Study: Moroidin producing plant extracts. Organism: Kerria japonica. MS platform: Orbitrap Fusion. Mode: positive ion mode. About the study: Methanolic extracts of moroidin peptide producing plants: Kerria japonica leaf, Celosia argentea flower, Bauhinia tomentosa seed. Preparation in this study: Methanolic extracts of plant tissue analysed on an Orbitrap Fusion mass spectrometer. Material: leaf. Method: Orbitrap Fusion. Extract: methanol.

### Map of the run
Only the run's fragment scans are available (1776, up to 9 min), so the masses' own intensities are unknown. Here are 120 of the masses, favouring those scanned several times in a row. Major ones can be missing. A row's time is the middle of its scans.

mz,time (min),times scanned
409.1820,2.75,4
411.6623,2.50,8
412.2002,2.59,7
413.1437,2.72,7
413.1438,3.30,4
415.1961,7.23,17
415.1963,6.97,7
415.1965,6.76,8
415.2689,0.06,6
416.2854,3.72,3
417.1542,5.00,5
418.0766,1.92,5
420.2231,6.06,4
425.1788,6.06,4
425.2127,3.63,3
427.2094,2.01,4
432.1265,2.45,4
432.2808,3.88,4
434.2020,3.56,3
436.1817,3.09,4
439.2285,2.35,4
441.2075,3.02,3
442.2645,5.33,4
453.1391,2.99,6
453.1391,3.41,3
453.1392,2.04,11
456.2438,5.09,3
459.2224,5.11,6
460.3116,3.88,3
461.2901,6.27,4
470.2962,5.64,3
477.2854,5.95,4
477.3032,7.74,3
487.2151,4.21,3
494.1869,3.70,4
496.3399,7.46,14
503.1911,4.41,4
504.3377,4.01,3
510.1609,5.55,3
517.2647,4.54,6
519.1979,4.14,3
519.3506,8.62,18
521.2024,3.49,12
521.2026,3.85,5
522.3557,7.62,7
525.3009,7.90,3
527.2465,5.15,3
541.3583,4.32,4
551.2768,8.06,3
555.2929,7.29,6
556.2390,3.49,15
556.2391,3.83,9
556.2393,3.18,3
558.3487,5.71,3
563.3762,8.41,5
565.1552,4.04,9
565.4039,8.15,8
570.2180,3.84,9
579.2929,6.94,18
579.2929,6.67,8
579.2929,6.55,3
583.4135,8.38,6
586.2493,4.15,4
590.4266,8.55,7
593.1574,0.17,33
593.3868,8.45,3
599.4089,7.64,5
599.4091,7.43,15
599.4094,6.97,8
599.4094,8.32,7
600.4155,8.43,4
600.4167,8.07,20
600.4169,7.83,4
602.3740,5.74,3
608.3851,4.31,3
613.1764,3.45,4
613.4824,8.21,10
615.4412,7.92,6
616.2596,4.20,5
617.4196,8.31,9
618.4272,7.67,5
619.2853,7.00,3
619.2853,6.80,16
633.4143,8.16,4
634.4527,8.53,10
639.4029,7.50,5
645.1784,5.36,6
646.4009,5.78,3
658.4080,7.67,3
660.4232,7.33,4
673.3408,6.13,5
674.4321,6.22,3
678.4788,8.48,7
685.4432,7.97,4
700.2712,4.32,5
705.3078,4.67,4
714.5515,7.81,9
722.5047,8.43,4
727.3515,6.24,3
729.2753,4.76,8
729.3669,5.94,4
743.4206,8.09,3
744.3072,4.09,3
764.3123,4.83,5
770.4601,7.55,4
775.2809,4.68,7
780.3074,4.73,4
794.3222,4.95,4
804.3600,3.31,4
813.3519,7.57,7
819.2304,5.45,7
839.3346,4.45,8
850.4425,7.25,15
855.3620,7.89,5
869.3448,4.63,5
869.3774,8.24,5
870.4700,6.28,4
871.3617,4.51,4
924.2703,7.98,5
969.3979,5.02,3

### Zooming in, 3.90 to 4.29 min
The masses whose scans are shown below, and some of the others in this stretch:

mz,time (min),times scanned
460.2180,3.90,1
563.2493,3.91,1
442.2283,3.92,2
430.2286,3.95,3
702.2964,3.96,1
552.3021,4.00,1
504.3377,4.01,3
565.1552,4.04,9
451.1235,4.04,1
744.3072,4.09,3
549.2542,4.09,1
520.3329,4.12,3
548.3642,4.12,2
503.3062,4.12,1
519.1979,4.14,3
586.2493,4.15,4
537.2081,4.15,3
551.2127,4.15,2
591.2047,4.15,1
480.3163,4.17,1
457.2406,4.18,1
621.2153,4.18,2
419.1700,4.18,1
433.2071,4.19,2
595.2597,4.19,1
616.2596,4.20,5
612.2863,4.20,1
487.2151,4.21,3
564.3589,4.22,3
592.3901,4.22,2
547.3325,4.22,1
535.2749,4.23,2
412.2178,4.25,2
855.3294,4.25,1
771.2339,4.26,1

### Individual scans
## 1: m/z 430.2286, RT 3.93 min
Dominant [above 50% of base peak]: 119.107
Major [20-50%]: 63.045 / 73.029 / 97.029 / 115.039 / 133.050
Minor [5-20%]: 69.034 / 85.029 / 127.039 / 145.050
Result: Likely formula C17H32O11 ([M+NH4]+, ion C17H36NO11+). Likely class: Fatty Acyls.
Annotated peaks:
145.050 C6H9O4+
133.050 C5H9O4+
127.039 C6H7O3+
119.107 C6H15O2+
115.039 C5H7O3+
97.029 C5H5O2+
85.029 C4H5O2+
73.029 C3H5O2+
69.034 C4H5O+
63.045 C2H7O2+

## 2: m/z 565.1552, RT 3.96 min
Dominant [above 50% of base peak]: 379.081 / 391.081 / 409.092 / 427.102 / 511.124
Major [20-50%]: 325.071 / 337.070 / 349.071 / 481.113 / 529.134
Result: Level 2: Isoschaftoside | C26H28O14 | [M+H]+ | c1(-c2ccc(O)cc2)cc(=O)c2c(O)c(C3OCC(O)C(O)C3O)c(O)c(C3OC(CO)C(O)C(O)C3O)c2o1 Alternative with the same formula: Schaftoside (O=c1cc(-c2ccc(O)cc2)oc2c(C3OCC(O)C(O)C3O)c(O)c(C3OC(CO)C(O)C(O)C3O)c(O)c12). Compound class: Phenylpropanoids and polyketides / Flavonoids.
Annotated peaks:
529.134 C26H25O12+ (loss of 2 H2O)
511.124 C26H23O11+ (loss of 3 H2O)
481.113 C25H21O10+
427.102 C22H19O9+
337.070 C19H13O6+
325.071 C18H13O6+

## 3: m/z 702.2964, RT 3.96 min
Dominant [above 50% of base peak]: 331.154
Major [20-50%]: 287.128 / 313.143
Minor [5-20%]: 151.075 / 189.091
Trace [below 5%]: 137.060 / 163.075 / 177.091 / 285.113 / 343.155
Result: Likely formula C32H44O16 ([M+NH4]+, ion C32H48NO16+). Likely class: 2-arylbenzofuran flavonoids.
Annotated peaks:
343.155 C20H23O5+
331.154 C19H23O5+
313.143 C19H21O4+
287.128 C17H19O4+
189.091 C12H13O2+
151.075 C9H11O2+

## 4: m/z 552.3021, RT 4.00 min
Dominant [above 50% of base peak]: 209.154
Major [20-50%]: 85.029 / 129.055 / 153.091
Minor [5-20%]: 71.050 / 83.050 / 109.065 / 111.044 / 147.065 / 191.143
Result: Likely formula C25H42O12 ([M+NH4]+, ion C25H46NO12+).
Annotated peaks:
209.154 C13H21O2+
191.143 C13H19O+
153.091 C9H13O2+
147.065 C6H11O4+
129.055 C6H9O3+
111.044 C6H7O2+
109.065 C7H9O+
85.029 C4H5O2+
83.050 C5H7O+
71.050 C4H7O+

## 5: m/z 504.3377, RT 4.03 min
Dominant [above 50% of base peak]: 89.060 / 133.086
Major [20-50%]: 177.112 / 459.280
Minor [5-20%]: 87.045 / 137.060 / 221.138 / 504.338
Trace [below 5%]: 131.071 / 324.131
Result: [M+NH4]+ of C22H46O11; best candidate, uncertain: CCOCCOCCOCCOCCOCCOCCOCCOCCOCCOCCO. Likely class: Organooxygen compounds.
Annotated peaks:
504.338 C22H50NO11+ precursor
459.280 C20H43O11+ (loss of C2H7N)
221.138 C10H21O5+
177.112 C8H17O4+
137.060 C8H9O2+
133.086 C6H13O3+
89.060 C4H9O2+
87.045 C4H7O2+
Candidates for C22H46O11 [M+NH4]+, with the chance of each:
0.63 CCOCCOCCOCCOCCOCCOCCOCCOCCOCCOCCO
0.03 OCCOCCOCCOCCOCCCCOCCOCCOCCOCCOCCO
0.34 none of these

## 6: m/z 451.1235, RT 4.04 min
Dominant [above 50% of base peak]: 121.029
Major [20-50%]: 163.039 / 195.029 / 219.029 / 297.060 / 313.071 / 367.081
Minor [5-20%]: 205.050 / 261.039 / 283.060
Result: [M+H]+ of C21H22O11; best candidate, uncertain: 6C-glucosyl-2-hydroxynaringenin, O=C(CC(=O)c1c(O)cc(O)c(C2OC(CO)C(O)C(O)C2O)c1O)c1ccc(O)cc1.
Annotated peaks:
367.081 C20H15O7+
313.071 C17H13O6+
297.060 C13H13O8+
283.060 C16H11O5+
261.039 C13H9O6+
219.029 C11H7O5+
205.050 C11H9O4+
195.029 C9H7O5+
163.039 C9H7O3+
121.029 C7H5O2+
Candidates for C21H22O11 [M+H]+, with the chance of each:
0.55 6C-glucosyl-2-hydroxynaringenin, O=C(CC(=O)c1c(O)cc(O)c(C2OC(CO)C(O)C(O)C2O)c1O)c1ccc(O)cc1
0.05 O=C1CC(O)(c2ccc(O)cc2)Oc2c1c(O)cc(O)c2C1OC(CO)C(O)C(O)C1O
0.40 none of these

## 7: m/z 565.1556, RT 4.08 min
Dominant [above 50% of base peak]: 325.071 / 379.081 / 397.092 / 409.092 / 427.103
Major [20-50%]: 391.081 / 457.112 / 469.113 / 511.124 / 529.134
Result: Composition C26H29O14+; not identified further. Likely class: Flavonoids.
Annotated peaks:
529.134 C26H25O12+ (loss of 2 H2O)
511.124 C26H23O11+ (loss of 3 H2O)
469.113 C24H21O10+
457.112 C23H21O10+
427.103 C22H19O9+
397.092 C21H17O8+
325.071 C18H13O6+

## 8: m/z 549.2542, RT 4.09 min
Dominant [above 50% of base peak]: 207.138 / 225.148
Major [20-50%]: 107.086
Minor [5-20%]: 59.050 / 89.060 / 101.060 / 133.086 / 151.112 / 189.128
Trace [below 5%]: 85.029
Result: Composition C25H41O13+; not identified further.
Annotated peaks:
225.148 C13H21O3+
207.138 C13H19O2+
189.128 C13H17O+
151.112 C10H15O+
133.086 C6H13O3+
107.086 C8H11+
101.060 C5H9O2+
89.060 C4H9O2+
85.029 C4H5O2+
59.050 C3H7O+

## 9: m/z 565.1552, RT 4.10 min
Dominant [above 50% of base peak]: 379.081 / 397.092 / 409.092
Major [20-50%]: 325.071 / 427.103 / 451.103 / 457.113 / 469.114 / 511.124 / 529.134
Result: Composition C26H29O14+; not identified further. Likely class: Flavonoids.
Annotated peaks:
529.134 C26H25O12+ (loss of 2 H2O)
511.124 C26H23O11+ (loss of 3 H2O)
469.114 C24H21O10+
457.113 C23H21O10+
451.103 C24H19O9+
427.103 C22H19O9+
397.092 C21H17O8+
325.071 C18H13O6+

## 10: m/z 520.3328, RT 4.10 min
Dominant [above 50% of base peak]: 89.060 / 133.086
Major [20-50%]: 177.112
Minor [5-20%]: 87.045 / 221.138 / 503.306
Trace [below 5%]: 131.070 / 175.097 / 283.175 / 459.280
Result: C22H46O12, seen as [M+NH4]+. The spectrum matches undecaethylene glycol, OCCOCCOCCOCCOCCOCCOCCOCCOCCOCCOCCO (MSI level 2). Class: Organic oxygen compounds / Organooxygen compounds.
Annotated peaks:
503.306 C22H47O12+ (loss of NH3)
221.138 C10H21O5+ from *CCOCCOCCOCCOCCO
177.112 C8H17O4+ from *CCOCCOCCOCCO
175.097 C8H15O4+
133.086 C6H13O3+ from *CCOCCOCCO
131.070 C6H11O3+
89.060 C4H9O2+ from *CCOCCO
87.045 C4H7O2+

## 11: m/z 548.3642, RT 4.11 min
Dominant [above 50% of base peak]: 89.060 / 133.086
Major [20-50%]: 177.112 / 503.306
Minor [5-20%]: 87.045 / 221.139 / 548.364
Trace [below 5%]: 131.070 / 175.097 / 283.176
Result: Likely formula C24H50O12 ([M+NH4]+, ion C24H54NO12+). Likely class: Organooxygen compounds.
Annotated peaks:
548.364 C24H54NO12+ precursor
503.306 C22H47O12+ (loss of C2H7N)
221.139 C10H21O5+
177.112 C8H17O4+
133.086 C6H13O3+
89.060 C4H9O2+
87.045 C4H7O2+
Candidates for C24H50O12 [M+NH4]+, with the chance of each:
0.13 CCOCCOCCOCCOCCOCCOCCOCCOCCOCCOCCOCCO (in silico)
0.87 none of these

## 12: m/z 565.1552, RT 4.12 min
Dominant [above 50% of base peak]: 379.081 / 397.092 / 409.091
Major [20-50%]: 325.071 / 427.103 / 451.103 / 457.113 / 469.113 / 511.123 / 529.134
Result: Composition C26H29O14+; not identified further. Likely class: Flavonoids.
Annotated peaks:
529.134 C26H25O12+ (loss of 2 H2O)
511.123 C26H23O11+ (loss of 3 H2O)
469.113 C24H21O10+
457.113 C23H21O10+
451.103 C24H19O9+
427.103 C22H19O9+
397.092 C21H17O8+
325.071 C18H13O6+

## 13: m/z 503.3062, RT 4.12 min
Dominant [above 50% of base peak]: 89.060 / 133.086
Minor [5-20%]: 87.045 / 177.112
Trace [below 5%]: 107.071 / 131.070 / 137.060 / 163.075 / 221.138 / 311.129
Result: Comes out with scan 10, and the two masses fit one molecule, C22H46O12, as [M+NH4]+ there and [M+H]+ here. Level 2: undecaethylene glycol | C22H46O12 | [M+H]+ | OCCOCCOCCOCCOCCOCCOCCOCCOCCOCCOCCO. Class: Organic oxygen compounds > Organooxygen compounds.
Annotated peaks:
221.138 C10H21O5+ from *CCOCCOCCOCCOCCO
177.112 C8H17O4+ from *CCOCCOCCOCCO
133.086 C6H13O3+ from *CCOCCOCCO
131.070 C6H11O3+
107.071 C4H11O3+ from *OCCOCCO
89.060 C4H9O2+ from *CCOCCO
87.045 C4H7O2+

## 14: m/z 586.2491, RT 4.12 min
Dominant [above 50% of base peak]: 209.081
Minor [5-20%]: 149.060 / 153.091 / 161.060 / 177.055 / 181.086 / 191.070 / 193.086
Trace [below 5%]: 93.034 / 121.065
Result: Tentatively Citrusin B, COc1cc(C(O)C(CO)Oc2c(OC)cc(C=CCO)cc2OC)ccc1OC1OC(CO)C(O)C(O)C1O or a related isomer (C27H36O13, [M+NH4]+).
Annotated peaks:
209.081 C11H13O4+
193.086 C11H13O3+
191.070 C11H11O3+
181.086 C10H13O3+
177.055 C10H9O3+
161.060 C10H9O2+
153.091 C9H13O2+
149.060 C9H9O2+
93.034 C6H5O+
Candidates for C27H36O13 [M+NH4]+, with the chance of each:
0.30 Citrusin B, COc1cc(C(O)C(CO)Oc2c(OC)cc(C=CCO)cc2OC)ccc1OC1OC(CO)C(O)C(O)C1O
0.11 Guaiacylglycerol beta-sinapyl ether 7-O-glucoside, COc1cc(C(OC2OC(CO)C(O)C(O)C2O)C(CO)Oc2c(OC)cc(C=CCO)cc2OC)ccc1O
0.03 COc1cc(C(O)C(CO)Oc2c(OC)cc(C=CCOC3OC(CO)C(O)C(O)C3O)cc2OC)ccc1O
0.56 none of these

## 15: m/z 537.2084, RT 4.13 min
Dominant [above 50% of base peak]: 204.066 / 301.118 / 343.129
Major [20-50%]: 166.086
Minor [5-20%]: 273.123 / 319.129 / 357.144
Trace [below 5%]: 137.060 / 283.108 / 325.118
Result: Likely formula C25H32N2O11 ([M+H]+, ion C25H33N2O11+).
Annotated peaks:
357.144 C19H21N2O5+
343.129 C18H19N2O5+
325.118 C18H17N2O4+
319.129 C16H19N2O5+
301.118 C16H17N2O4+
283.108 C16H15N2O3+
273.123 C15H17N2O3+
204.066 C11H10NO3+
166.086 C9H12NO2+
137.060 C8H9O2+

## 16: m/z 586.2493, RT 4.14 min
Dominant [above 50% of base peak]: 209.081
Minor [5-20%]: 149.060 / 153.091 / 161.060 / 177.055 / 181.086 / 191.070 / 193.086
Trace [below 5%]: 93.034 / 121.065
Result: Tentatively Citrusin B, COc1cc(C(O)C(CO)Oc2c(OC)cc(C=CCO)cc2OC)ccc1OC1OC(CO)C(O)C(O)C1O or a related isomer (C27H36O13, [M+NH4]+).
Annotated peaks:
209.081 C11H13O4+
193.086 C11H13O3+
191.070 C11H11O3+
181.086 C10H13O3+
177.055 C10H9O3+
161.060 C10H9O2+
153.091 C9H13O2+
149.060 C9H9O2+
93.034 C6H5O+
Candidates for C27H36O13 [M+NH4]+, with the chance of each:
0.30 Citrusin B, COc1cc(C(O)C(CO)Oc2c(OC)cc(C=CCO)cc2OC)ccc1OC1OC(CO)C(O)C(O)C1O
0.11 Guaiacylglycerol beta-sinapyl ether 7-O-glucoside, COc1cc(C(OC2OC(CO)C(O)C(O)C2O)C(CO)Oc2c(OC)cc(C=CCO)cc2OC)ccc1O
0.03 COc1cc(C(O)C(CO)Oc2c(OC)cc(C=CCOC3OC(CO)C(O)C(O)C3O)cc2OC)ccc1O
0.56 none of these

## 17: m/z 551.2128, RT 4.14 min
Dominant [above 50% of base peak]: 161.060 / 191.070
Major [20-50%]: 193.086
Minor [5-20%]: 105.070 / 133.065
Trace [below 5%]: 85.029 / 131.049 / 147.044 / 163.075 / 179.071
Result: Level 3: related to the [M+H-H2O]+ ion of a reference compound, COc1ccc(C(OC2OC(CO)C(O)C(O)C2O)C(CO)Oc2ccc(C=CCO)cc2OC)cc1O, with +CH2O (+30.0106 Da). 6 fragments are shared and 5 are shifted. That gives C27H35O12+. The link is tentative.
Annotated peaks:
193.086 C11H13O3+
191.070 C11H11O3+
179.071 C10H11O3+
163.075 C10H11O2+
161.060 C10H9O2+
147.044 C9H7O2+
133.065 C9H9O+
131.049 C9H7O+
105.070 C8H9+
85.029 C4H5O2+

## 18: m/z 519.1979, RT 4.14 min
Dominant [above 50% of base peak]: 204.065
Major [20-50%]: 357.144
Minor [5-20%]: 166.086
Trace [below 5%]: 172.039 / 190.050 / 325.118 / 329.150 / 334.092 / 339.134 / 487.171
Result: Tentative composition C25H31N2O10+. Another ion of the same compound would help confirm this.
Annotated peaks:
357.144 C19H21N2O5+
334.092 C16H16NO7+
204.065 C11H10NO3+
190.050 C10H8NO3+
166.086 C9H12NO2+

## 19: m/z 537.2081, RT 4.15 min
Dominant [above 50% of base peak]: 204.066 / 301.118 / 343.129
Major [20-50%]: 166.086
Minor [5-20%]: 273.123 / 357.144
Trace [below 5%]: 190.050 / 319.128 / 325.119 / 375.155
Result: Likely formula C25H32N2O11 ([M+H]+, ion C25H33N2O11+).
Annotated peaks:
375.155 C19H23N2O6+
357.144 C19H21N2O5+
343.129 C18H19N2O5+
325.119 C18H17N2O4+
319.128 C16H19N2O5+
301.118 C16H17N2O4+
273.123 C15H17N2O3+
204.066 C11H10NO3+
166.086 C9H12NO2+

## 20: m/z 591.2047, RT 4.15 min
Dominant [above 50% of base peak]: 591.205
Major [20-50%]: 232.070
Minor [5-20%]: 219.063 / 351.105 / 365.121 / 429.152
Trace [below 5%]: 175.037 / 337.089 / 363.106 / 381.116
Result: Elutes with scan 14, and together they fit one molecule, C27H36O13, as [M+NH4]+ there and [M+Na]+ here. Tentatively Citrusin B, COc1cc(C(O)C(CO)Oc2c(OC)cc(C=CCO)cc2OC)ccc1OC1OC(CO)C(O)C(O)C1O or a related isomer (C27H36O13, [M+Na]+). Likely class: Lignan glycosides.
Annotated peaks:
591.205 C27H36NaO13+ precursor
429.152 C21H26NaO8+
381.116 C16H22NaO9+
365.121 C16H22NaO8+
363.106 C16H20NaO8+
351.105 C15H20NaO8+
232.070 C11H13NaO4+•
219.063 C10H12NaO4+
175.037 C8H8NaO3+

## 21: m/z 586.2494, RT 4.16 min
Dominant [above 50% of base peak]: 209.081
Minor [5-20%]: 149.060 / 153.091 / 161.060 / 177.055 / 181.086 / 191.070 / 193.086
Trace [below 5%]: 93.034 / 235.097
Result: Tentatively Citrusin B, COc1cc(C(O)C(CO)Oc2c(OC)cc(C=CCO)cc2OC)ccc1OC1OC(CO)C(O)C(O)C1O or a related isomer (C27H36O13, [M+NH4]+).
Annotated peaks:
209.081 C11H13O4+
193.086 C11H13O3+
191.070 C11H11O3+
181.086 C10H13O3+
177.055 C10H9O3+
161.060 C10H9O2+
153.091 C9H13O2+
149.060 C9H9O2+
Candidates for C27H36O13 [M+NH4]+, with the chance of each:
0.30 Citrusin B, COc1cc(C(O)C(CO)Oc2c(OC)cc(C=CCO)cc2OC)ccc1OC1OC(CO)C(O)C(O)C1O
0.11 Guaiacylglycerol beta-sinapyl ether 7-O-glucoside, COc1cc(C(OC2OC(CO)C(O)C(O)C2O)C(CO)Oc2c(OC)cc(C=CCO)cc2OC)ccc1O
0.03 COc1cc(C(O)C(CO)Oc2c(OC)cc(C=CCOC3OC(CO)C(O)C(O)C3O)cc2OC)ccc1O
0.56 none of these

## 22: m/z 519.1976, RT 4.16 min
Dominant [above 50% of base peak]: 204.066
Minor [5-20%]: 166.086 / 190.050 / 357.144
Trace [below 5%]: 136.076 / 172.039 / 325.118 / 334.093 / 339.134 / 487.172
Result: Tentative composition C25H31N2O10+. Another ion of the same compound would help confirm this.
Annotated peaks:
357.144 C19H21N2O5+
204.066 C11H10NO3+
190.050 C10H8NO3+
166.086 C9H12NO2+

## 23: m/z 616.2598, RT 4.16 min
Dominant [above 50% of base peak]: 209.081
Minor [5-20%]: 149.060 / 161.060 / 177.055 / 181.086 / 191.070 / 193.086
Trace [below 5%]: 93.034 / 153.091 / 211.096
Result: Tentatively COc1cc(C=CCO)cc(OC)c1OC(CO)C(O)c1cc(OC)c(OC2OC(CO)C(O)C(O)C2O)c(OC)c1 or a related isomer (C28H38O14, [M+NH4]+). Likely class: Lignan glycosides.
Annotated peaks:
209.081 C11H13O4+
193.086 C11H13O3+
191.070 C11H11O3+
181.086 C10H13O3+
177.055 C10H9O3+
161.060 C10H9O2+
153.091 C9H13O2+
149.060 C9H9O2+
Candidates for C28H38O14 [M+NH4]+, with the chance of each:
0.11 COc1cc(C=CCO)cc(OC)c1OC(CO)C(O)c1cc(OC)c(OC2OC(CO)C(O)C(O)C2O)c(OC)c1
0.09 COc1cc(C(O)C(COC2OC(CO)C(O)C(O)C2O)Oc2c(OC)cc(C=CCO)cc2OC)cc(OC)c1O
0.04 COc1cc(C(O)C(CO)Oc2c(OC)cc(C=CCOC3OC(CO)C(O)C(O)C3O)cc2OC)cc(OC)c1O
0.03 COc1cc(C(O)C(COC2C(O)OC(CO)C(O)C2O)Oc2c(OC)cc(C=CCO)cc2OC)cc(OC)c1O
0.73 none of these

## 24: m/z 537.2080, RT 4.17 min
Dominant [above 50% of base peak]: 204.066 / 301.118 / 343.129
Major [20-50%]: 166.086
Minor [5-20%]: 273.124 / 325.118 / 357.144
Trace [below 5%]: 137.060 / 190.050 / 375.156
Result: Tentative composition C25H33N2O11+.
Annotated peaks:
375.156 C19H23N2O6+
357.144 C19H21N2O5+
343.129 C18H19N2O5+
325.118 C18H17N2O4+
301.118 C16H17N2O4+
273.124 C15H17N2O3+
204.066 C11H10NO3+
190.050 C10H8NO3+
166.086 C9H12NO2+
137.060 C8H9O2+

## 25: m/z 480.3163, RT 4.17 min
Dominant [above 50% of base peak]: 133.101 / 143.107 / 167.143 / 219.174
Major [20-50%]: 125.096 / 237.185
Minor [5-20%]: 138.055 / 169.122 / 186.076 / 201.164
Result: Likely formula C23H42O9 ([M+NH4]+, ion C23H46NO9+).
Annotated peaks:
237.185 C15H25O2+
219.174 C15H23O+
201.164 C15H21+
186.076 C8H12NO4+
169.122 C10H17O2+
167.143 C11H19O+
143.107 C8H15O2+
133.101 C10H13+
125.096 C8H13O+

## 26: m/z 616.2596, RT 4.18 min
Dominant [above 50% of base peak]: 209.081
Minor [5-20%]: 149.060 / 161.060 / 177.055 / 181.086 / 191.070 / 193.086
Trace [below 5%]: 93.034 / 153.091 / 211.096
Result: Tentatively COc1cc(C=CCO)cc(OC)c1OC(CO)C(O)c1cc(OC)c(OC2OC(CO)C(O)C(O)C2O)c(OC)c1 or a related isomer (C28H38O14, [M+NH4]+). Likely class: Lignan glycosides.
Annotated peaks:
209.081 C11H13O4+
193.086 C11H13O3+
191.070 C11H11O3+
181.086 C10H13O3+
177.055 C10H9O3+
161.060 C10H9O2+
153.091 C9H13O2+
149.060 C9H9O2+
Candidates for C28H38O14 [M+NH4]+, with the chance of each:
0.11 COc1cc(C=CCO)cc(OC)c1OC(CO)C(O)c1cc(OC)c(OC2OC(CO)C(O)C(O)C2O)c(OC)c1
0.09 COc1cc(C(O)C(COC2OC(CO)C(O)C(O)C2O)Oc2c(OC)cc(C=CCO)cc2OC)cc(OC)c1O
0.04 COc1cc(C(O)C(CO)Oc2c(OC)cc(C=CCOC3OC(CO)C(O)C(O)C3O)cc2OC)cc(OC)c1O
0.03 COc1cc(C(O)C(COC2C(O)OC(CO)C(O)C2O)Oc2c(OC)cc(C=CCO)cc2OC)cc(OC)c1O
0.73 none of these

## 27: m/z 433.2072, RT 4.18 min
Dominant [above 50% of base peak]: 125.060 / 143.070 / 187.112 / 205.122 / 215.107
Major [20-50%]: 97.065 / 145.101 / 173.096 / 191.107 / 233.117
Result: Likely formula C20H32O10 ([M+H]+, ion C20H33O10+).
Annotated peaks:
233.117 C14H17O3+
215.107 C14H15O2+
205.122 C13H17O2+
191.107 C12H15O2+
187.112 C13H15O+
173.096 C12H13O+
145.101 C11H13+
143.070 C7H11O3+
125.060 C7H9O2+
97.065 C6H9O+

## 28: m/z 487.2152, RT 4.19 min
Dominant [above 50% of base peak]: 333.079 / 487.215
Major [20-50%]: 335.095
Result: Likely formula C21H36O11 ([M+Na]+, ion C21H36NaO11+). Likely class: Fatty Acyls.
Annotated peaks:
487.215 C21H36NaO11+ precursor
335.095 C11H20NaO10+
333.079 C11H18NaO10+
Candidates for C21H36O11 [M+Na]+, with the chance of each:
0.08 C=CC(C)(CCC=C(C)CO)OC1OC(COC2OCC(O)C(O)C2O)C(O)C(O)C1O
0.05 C=CC(C)(CCC=C(C)CO)OC1OC(COC2OCC(O)(CO)C2O)C(O)C(O)C1O
0.87 none of these

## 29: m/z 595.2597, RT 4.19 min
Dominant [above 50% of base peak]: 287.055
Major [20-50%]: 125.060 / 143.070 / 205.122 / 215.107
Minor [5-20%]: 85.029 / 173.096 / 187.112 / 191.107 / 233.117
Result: C26H43O15+ fits the precursor's mass; [M+H]+ of C26H42O15. Structure not assigned.
Annotated peaks:
287.055 C15H11O6+
233.117 C14H17O3+
215.107 C14H15O2+
205.122 C13H17O2+
191.107 C12H15O2+
187.112 C13H15O+
173.096 C12H13O+
143.070 C7H11O3+
125.060 C7H9O2+
85.029 C4H5O2+

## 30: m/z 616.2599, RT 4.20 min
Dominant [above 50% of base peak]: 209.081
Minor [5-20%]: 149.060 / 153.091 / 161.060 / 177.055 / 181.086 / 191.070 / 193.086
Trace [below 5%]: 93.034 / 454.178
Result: Tentatively COc1cc(C=CCO)cc(OC)c1OC(CO)C(O)c1cc(OC)c(OC2OC(CO)C(O)C(O)C2O)c(OC)c1 or a related isomer (C28H38O14, [M+NH4]+). Likely class: Lignan glycosides.
Annotated peaks:
209.081 C11H13O4+
193.086 C11H13O3+
191.070 C11H11O3+
181.086 C10H13O3+
177.055 C10H9O3+
161.060 C10H9O2+
153.091 C9H13O2+
149.060 C9H9O2+
Candidates for C28H38O14 [M+NH4]+, with the chance of each:
0.11 COc1cc(C=CCO)cc(OC)c1OC(CO)C(O)c1cc(OC)c(OC2OC(CO)C(O)C(O)C2O)c(OC)c1
0.09 COc1cc(C(O)C(COC2OC(CO)C(O)C(O)C2O)Oc2c(OC)cc(C=CCO)cc2OC)cc(OC)c1O
0.04 COc1cc(C(O)C(CO)Oc2c(OC)cc(C=CCOC3OC(CO)C(O)C(O)C3O)cc2OC)cc(OC)c1O
0.03 COc1cc(C(O)C(COC2C(O)OC(CO)C(O)C2O)Oc2c(OC)cc(C=CCO)cc2OC)cc(OC)c1O
0.73 none of these

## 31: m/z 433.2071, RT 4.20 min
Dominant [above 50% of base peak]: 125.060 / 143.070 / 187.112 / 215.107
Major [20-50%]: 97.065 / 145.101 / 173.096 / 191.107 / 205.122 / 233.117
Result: Likely formula C20H32O10 ([M+H]+, ion C20H33O10+).
Annotated peaks:
233.117 C14H17O3+
215.107 C14H15O2+
205.122 C13H17O2+
191.107 C12H15O2+
187.112 C13H15O+
173.096 C12H13O+
145.101 C11H13+
143.070 C7H11O3+
125.060 C7H9O2+
97.065 C6H9O+

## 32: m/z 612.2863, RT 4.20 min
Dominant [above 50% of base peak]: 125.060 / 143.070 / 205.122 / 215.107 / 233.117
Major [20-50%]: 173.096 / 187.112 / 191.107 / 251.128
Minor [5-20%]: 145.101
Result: Appears at about the same time as scan 29, and the two masses fit one molecule, C26H42O15, as [M+H]+ there and [M+NH4]+ here. The ion is then C26H46NO15+.
Annotated peaks:
251.128 C14H19O4+
233.117 C14H17O3+
215.107 C14H15O2+
205.122 C13H17O2+
191.107 C12H15O2+
187.112 C13H15O+
173.096 C12H13O+
145.101 C11H13+
143.070 C7H11O3+
125.060 C7H9O2+

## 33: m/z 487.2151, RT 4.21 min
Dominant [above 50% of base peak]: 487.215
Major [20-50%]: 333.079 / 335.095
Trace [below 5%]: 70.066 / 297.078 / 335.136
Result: Likely formula C21H36O11 ([M+Na]+, ion C21H36NaO11+). Likely class: Fatty Acyls.
Annotated peaks:
487.215 C21H36NaO11+ precursor
335.095 C11H20NaO10+
333.079 C11H18NaO10+
Candidates for C21H36O11 [M+Na]+, with the chance of each:
0.27 C=CC(C)(CCC=C(C)CO)OC1OC(COC2OCC(O)C(O)C2O)C(O)C(O)C1O
0.06 C=CC(C)(CCC=C(C)CO)OC1OC(COC2OCC(O)(CO)C2O)C(O)C(O)C1O
0.67 none of these

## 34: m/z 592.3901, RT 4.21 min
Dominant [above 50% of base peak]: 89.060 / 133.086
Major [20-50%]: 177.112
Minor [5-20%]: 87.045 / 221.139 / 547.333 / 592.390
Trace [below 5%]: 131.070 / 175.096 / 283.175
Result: Likely formula C26H54O13 ([M+NH4]+, ion C26H58NO13+). Likely class: Organooxygen compounds.
Annotated peaks:
592.390 C26H58NO13+ precursor
547.333 C24H51O13+ (loss of C2H7N)
221.139 C10H21O5+
177.112 C8H17O4+
133.086 C6H13O3+
131.070 C6H11O3+
89.060 C4H9O2+
87.045 C4H7O2+
Candidates for C26H54O13 [M+NH4]+, with the chance of each:
0.43 CCOCCOCCOCCOCCOCCOCCOCCOCCOCCOCCOCCOCCO
0.05 OCCOCCOCCOCCOCCOCCCCOCCOCCOCCOCCOCCOCCO
0.52 none of these

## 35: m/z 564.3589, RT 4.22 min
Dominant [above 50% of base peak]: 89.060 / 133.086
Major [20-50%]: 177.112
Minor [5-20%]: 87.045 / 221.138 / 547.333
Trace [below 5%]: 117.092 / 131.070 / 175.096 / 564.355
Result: Neutral formula C24H50O13 ([M+NH4]+); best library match dodecaethylene glycol, SMILES OCCOCCOCCOCCOCCOCCOCCOCCOCCOCCOCCOCCO. Belongs to Organooxygen compounds.
Annotated peaks:
564.355 C24H54NO13+ precursor
547.333 C24H51O13+ (loss of NH3)
221.138 C10H21O5+ from *CCOCCOCCOCCOCCO
177.112 C8H17O4+ from *CCOCCOCCOCCO
175.096 C8H15O4+
133.086 C6H13O3+ from *CCOCCOCCO
131.070 C6H11O3+
117.092 C6H13O2+
89.060 C4H9O2+ from *CCOCCO
87.045 C4H7O2+

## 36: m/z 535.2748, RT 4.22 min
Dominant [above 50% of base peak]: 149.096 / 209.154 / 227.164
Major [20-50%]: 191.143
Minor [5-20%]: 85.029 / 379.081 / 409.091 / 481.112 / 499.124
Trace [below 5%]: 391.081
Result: Likely formula C25H42O12 ([M+H]+, ion C25H43O12+). Likely class: Fatty Acyls.
Annotated peaks:
227.164 C13H23O3+
209.154 C13H21O2+
191.143 C13H19O+
149.096 C10H13O+
85.029 C4H5O2+
Candidates for C25H42O12 [M+H]+, with the chance of each:
0.06 7,8-Dihydrovomifoliol 9-[rhamnosyl-(1->6)-glucoside], CC1=CC(=O)CC(C)(C)C1(O)CCC(C)OC1OC(COC2OC(C)C(O)C(O)C2O)C(O)C(O)C1O
0.05 CC1=CC(=O)C(O)C(C)(C)C1CCC(C)OC1OC(COC2OC(C)C(O)C(O)C2O)C(O)C(O)C1O
0.89 none of these

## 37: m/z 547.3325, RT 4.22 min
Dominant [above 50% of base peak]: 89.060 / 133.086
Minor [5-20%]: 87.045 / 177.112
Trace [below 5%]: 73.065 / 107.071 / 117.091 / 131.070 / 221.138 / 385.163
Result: Comes out with scan 35, and together they fit one molecule, C24H50O13, as [M+NH4]+ there and [M+H]+ here. Likely dodecaethylene glycol, OCCOCCOCCOCCOCCOCCOCCOCCOCCOCCOCCOCCO (C24H50O13, [M+H]+). Likely class: Organooxygen compounds.
Annotated peaks:
177.112 C8H17O4+ from *CCOCCOCCOCCO
133.086 C6H13O3+ from *CCOCCOCCO
89.060 C4H9O2+ from *CCOCCO
87.045 C4H7O2+
Candidates for C24H50O13 [M+H]+, with the chance of each:
0.84 dodecaethylene glycol, OCCOCCOCCOCCOCCOCCOCCOCCOCCOCCOCCOCCO
0.16 none of these

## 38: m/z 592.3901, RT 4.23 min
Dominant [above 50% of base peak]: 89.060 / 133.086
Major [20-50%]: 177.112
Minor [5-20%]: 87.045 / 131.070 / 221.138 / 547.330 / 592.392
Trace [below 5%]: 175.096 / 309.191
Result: Likely formula C26H54O13 ([M+NH4]+, ion C26H58NO13+). Likely class: Organooxygen compounds.
Annotated peaks:
592.392 C26H58NO13+ precursor
221.138 C10H21O5+
177.112 C8H17O4+
175.096 C8H15O4+
133.086 C6H13O3+
131.070 C6H11O3+
89.060 C4H9O2+
87.045 C4H7O2+
Candidates for C26H54O13 [M+NH4]+, with the chance of each:
0.43 CCOCCOCCOCCOCCOCCOCCOCCOCCOCCOCCOCCOCCO
0.05 OCCOCCOCCOCCOCCOCCCCOCCOCCOCCOCCOCCOCCO
0.52 none of these

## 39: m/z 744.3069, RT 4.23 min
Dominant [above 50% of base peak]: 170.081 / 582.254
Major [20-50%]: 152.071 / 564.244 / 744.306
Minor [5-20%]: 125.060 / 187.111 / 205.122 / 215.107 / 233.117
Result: Precursor ion composition C34H50NO17+; no structure assigned.
Annotated peaks:
744.306 C34H50NO17+ precursor
582.254 C28H40NO12+
564.244 C28H38NO11+
233.117 C14H17O3+
215.107 C14H15O2+
205.122 C13H17O2+
187.111 C13H15O+
170.081 C8H12NO3+
152.071 C8H10NO2+
125.060 C7H9O2+

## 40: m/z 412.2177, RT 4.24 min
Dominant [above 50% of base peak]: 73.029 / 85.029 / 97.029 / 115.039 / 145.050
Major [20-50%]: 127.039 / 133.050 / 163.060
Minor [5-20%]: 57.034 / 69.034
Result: [M+NH4]+, C17H30O10, CCC=CCCOC1OC(COC2OCC(O)C(O)C2O)C(O)C(O)C1O, 3-Hexenylvicianoside [level 2] A positional isomer or stereoisomer could give the same spectrum. Compound class: Lipids and lipid-like molecules > Fatty Acyls.
Annotated peaks:
163.060 C6H11O5+
145.050 C6H9O4+
133.050 C5H9O4+
127.039 C6H7O3+
115.039 C5H7O3+
97.029 C5H5O2+
85.029 C4H5O2+
73.029 C3H5O2+
69.034 C4H5O+
57.034 C3H5O+

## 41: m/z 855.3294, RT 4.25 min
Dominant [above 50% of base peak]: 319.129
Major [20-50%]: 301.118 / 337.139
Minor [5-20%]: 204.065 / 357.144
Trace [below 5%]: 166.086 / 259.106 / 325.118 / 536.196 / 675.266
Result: Tentative composition C41H51N4O16+.
Annotated peaks:
357.144 C19H21N2O5+
337.139 C16H21N2O6+
325.118 C18H17N2O4+
319.129 C16H19N2O5+
301.118 C16H17N2O4+
204.065 C11H10NO3+

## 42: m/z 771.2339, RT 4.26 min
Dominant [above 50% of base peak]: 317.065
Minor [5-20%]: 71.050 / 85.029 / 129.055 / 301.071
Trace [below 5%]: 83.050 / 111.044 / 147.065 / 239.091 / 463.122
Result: Tentatively COc1cc(-c2oc3cc(OC4OC(COC5OC(C)C(O)C(O)C5O)C(O)C(O)C4O)cc(O)c3c(=O)c2OC2OC(C)C(O)C(O)C2O)ccc1O or a related isomer (C34H42O20, [M+H]+). Likely class: Flavonoids.
Annotated peaks:
317.065 C16H13O7+
301.071 C16H13O6+
129.055 C6H9O3+
85.029 C4H5O2+
71.050 C4H7O+

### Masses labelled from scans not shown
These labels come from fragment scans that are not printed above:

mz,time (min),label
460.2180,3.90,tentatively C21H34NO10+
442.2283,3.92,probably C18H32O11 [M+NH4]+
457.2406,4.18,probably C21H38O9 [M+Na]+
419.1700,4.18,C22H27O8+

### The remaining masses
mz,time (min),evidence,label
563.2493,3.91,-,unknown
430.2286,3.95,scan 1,probably C17H32O11 [M+NH4]+
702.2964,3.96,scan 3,probably C32H44O16 [M+NH4]+
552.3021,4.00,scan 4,probably C25H42O12 [M+NH4]+
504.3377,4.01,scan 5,"tentatively CCOCCOCCOCCOCCOCCOCCOCCOCCOCCOCCO, C22H46O11 [M+NH4]+, usually a lab contaminant"
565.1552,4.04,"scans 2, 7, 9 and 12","putatively Isoschaftoside or an isomer, C26H28O14 [M+H]+"
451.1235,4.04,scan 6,"tentatively 6C-glucosyl-2-hydroxynaringenin, C21H22O11 [M+H]+"
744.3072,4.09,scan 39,C34H50NO17+
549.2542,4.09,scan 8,C25H41O13+
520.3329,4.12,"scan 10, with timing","probably [M+NH4]+ of the molecule that gives 503.3062 (putatively undecaethylene glycol), usually a lab contaminant"
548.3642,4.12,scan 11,"probably C24H50O12 [M+NH4]+, in a PEG-type series, so probably a contaminant"
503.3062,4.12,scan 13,"putatively undecaethylene glycol, C22H46O12 [M+H]+, usually a lab contaminant"
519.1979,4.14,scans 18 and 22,tentatively C25H31N2O10+
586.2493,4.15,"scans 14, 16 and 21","tentatively Citrusin B or an isomer, C27H36O13 [M+NH4]+"
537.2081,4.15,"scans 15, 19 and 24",probably C25H32N2O11 [M+H]+
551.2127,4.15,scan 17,C27H35O12+
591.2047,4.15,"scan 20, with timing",probably [M+Na]+ of the molecule that gives 586.2493 (tentatively Citrusin B or an isomer)
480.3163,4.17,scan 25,probably C23H42O9 [M+NH4]+
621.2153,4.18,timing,probably [M+Na]+ of the molecule that gives 616.2596 (C28H38O14)
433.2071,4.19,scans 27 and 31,probably C20H32O10 [M+H]+
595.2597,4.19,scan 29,probably C26H42O15 [M+H]+
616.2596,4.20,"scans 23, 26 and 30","tentatively COc1cc(C=CCO)cc(OC)c1OC(CO)C(O)c1cc(OC)c(OC2OC(CO)C(O)C(O)C2O)c(OC)c1 or an isomer, C28H38O14 [M+NH4]+"
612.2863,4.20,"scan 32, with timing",probably [M+NH4]+ of the molecule that gives 595.2597 (C26H42O15)
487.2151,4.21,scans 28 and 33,probably C21H36O11 [M+Na]+
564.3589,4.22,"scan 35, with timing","probably [M+NH4]+ of the molecule that gives 547.3325 (likely dodecaethylene glycol), usually a lab contaminant"
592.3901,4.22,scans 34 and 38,"probably C26H54O13 [M+NH4]+, in a PEG-type series, so probably a contaminant"
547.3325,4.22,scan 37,"likely dodecaethylene glycol, C24H50O13 [M+H]+, usually a lab contaminant"
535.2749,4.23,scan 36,probably C25H42O12 [M+H]+
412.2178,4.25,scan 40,"putatively 3-Hexenylvicianoside or an isomer, C17H30O10 [M+NH4]+"
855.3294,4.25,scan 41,tentatively C41H51N4O16+
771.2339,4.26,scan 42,"tentatively COc1cc(-c2oc3cc(OC4OC(COC5OC(C)C(O)C(O)C5O)C(O)C(O)C4O)cc(O)c3c(=O)c2OC2OC(C)C(O)C(O)C2O)ccc1O or an isomer, C34H42O20 [M+H]+"

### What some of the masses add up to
- At 4.12 min, 2 masses probably come from one molecule, putatively undecaethylene glycol (C22H46O12), usually a lab contaminant: 503.3062 [M+H]+ and 520.3329 [M+NH4]+.
- At 4.15 min, 2 masses probably come from one molecule, tentatively Citrusin B or an isomer (C27H36O13): 586.2493 [M+NH4]+ and 591.2047 [M+Na]+.
- At 4.19 min, 2 masses probably come from one molecule, C26H42O15: 595.2597 [M+H]+ and 612.2863 [M+NH4]+.
- At 4.20 min, 2 masses probably come from one molecule, tentatively COc1cc(C=CCO)cc(OC)c1OC(CO)C(O)c1cc(OC)c(OC2OC(CO)C(O)C(O)C2O)c(OC)c1 or an isomer (C28H38O14): 616.2596 [M+NH4]+ and 621.2153 [M+Na]+.
- At 4.22 min, 2 masses probably come from one molecule, likely dodecaethylene glycol (C24H50O13), usually a lab contaminant: 547.3325 [M+H]+ and 564.3589 [M+NH4]+.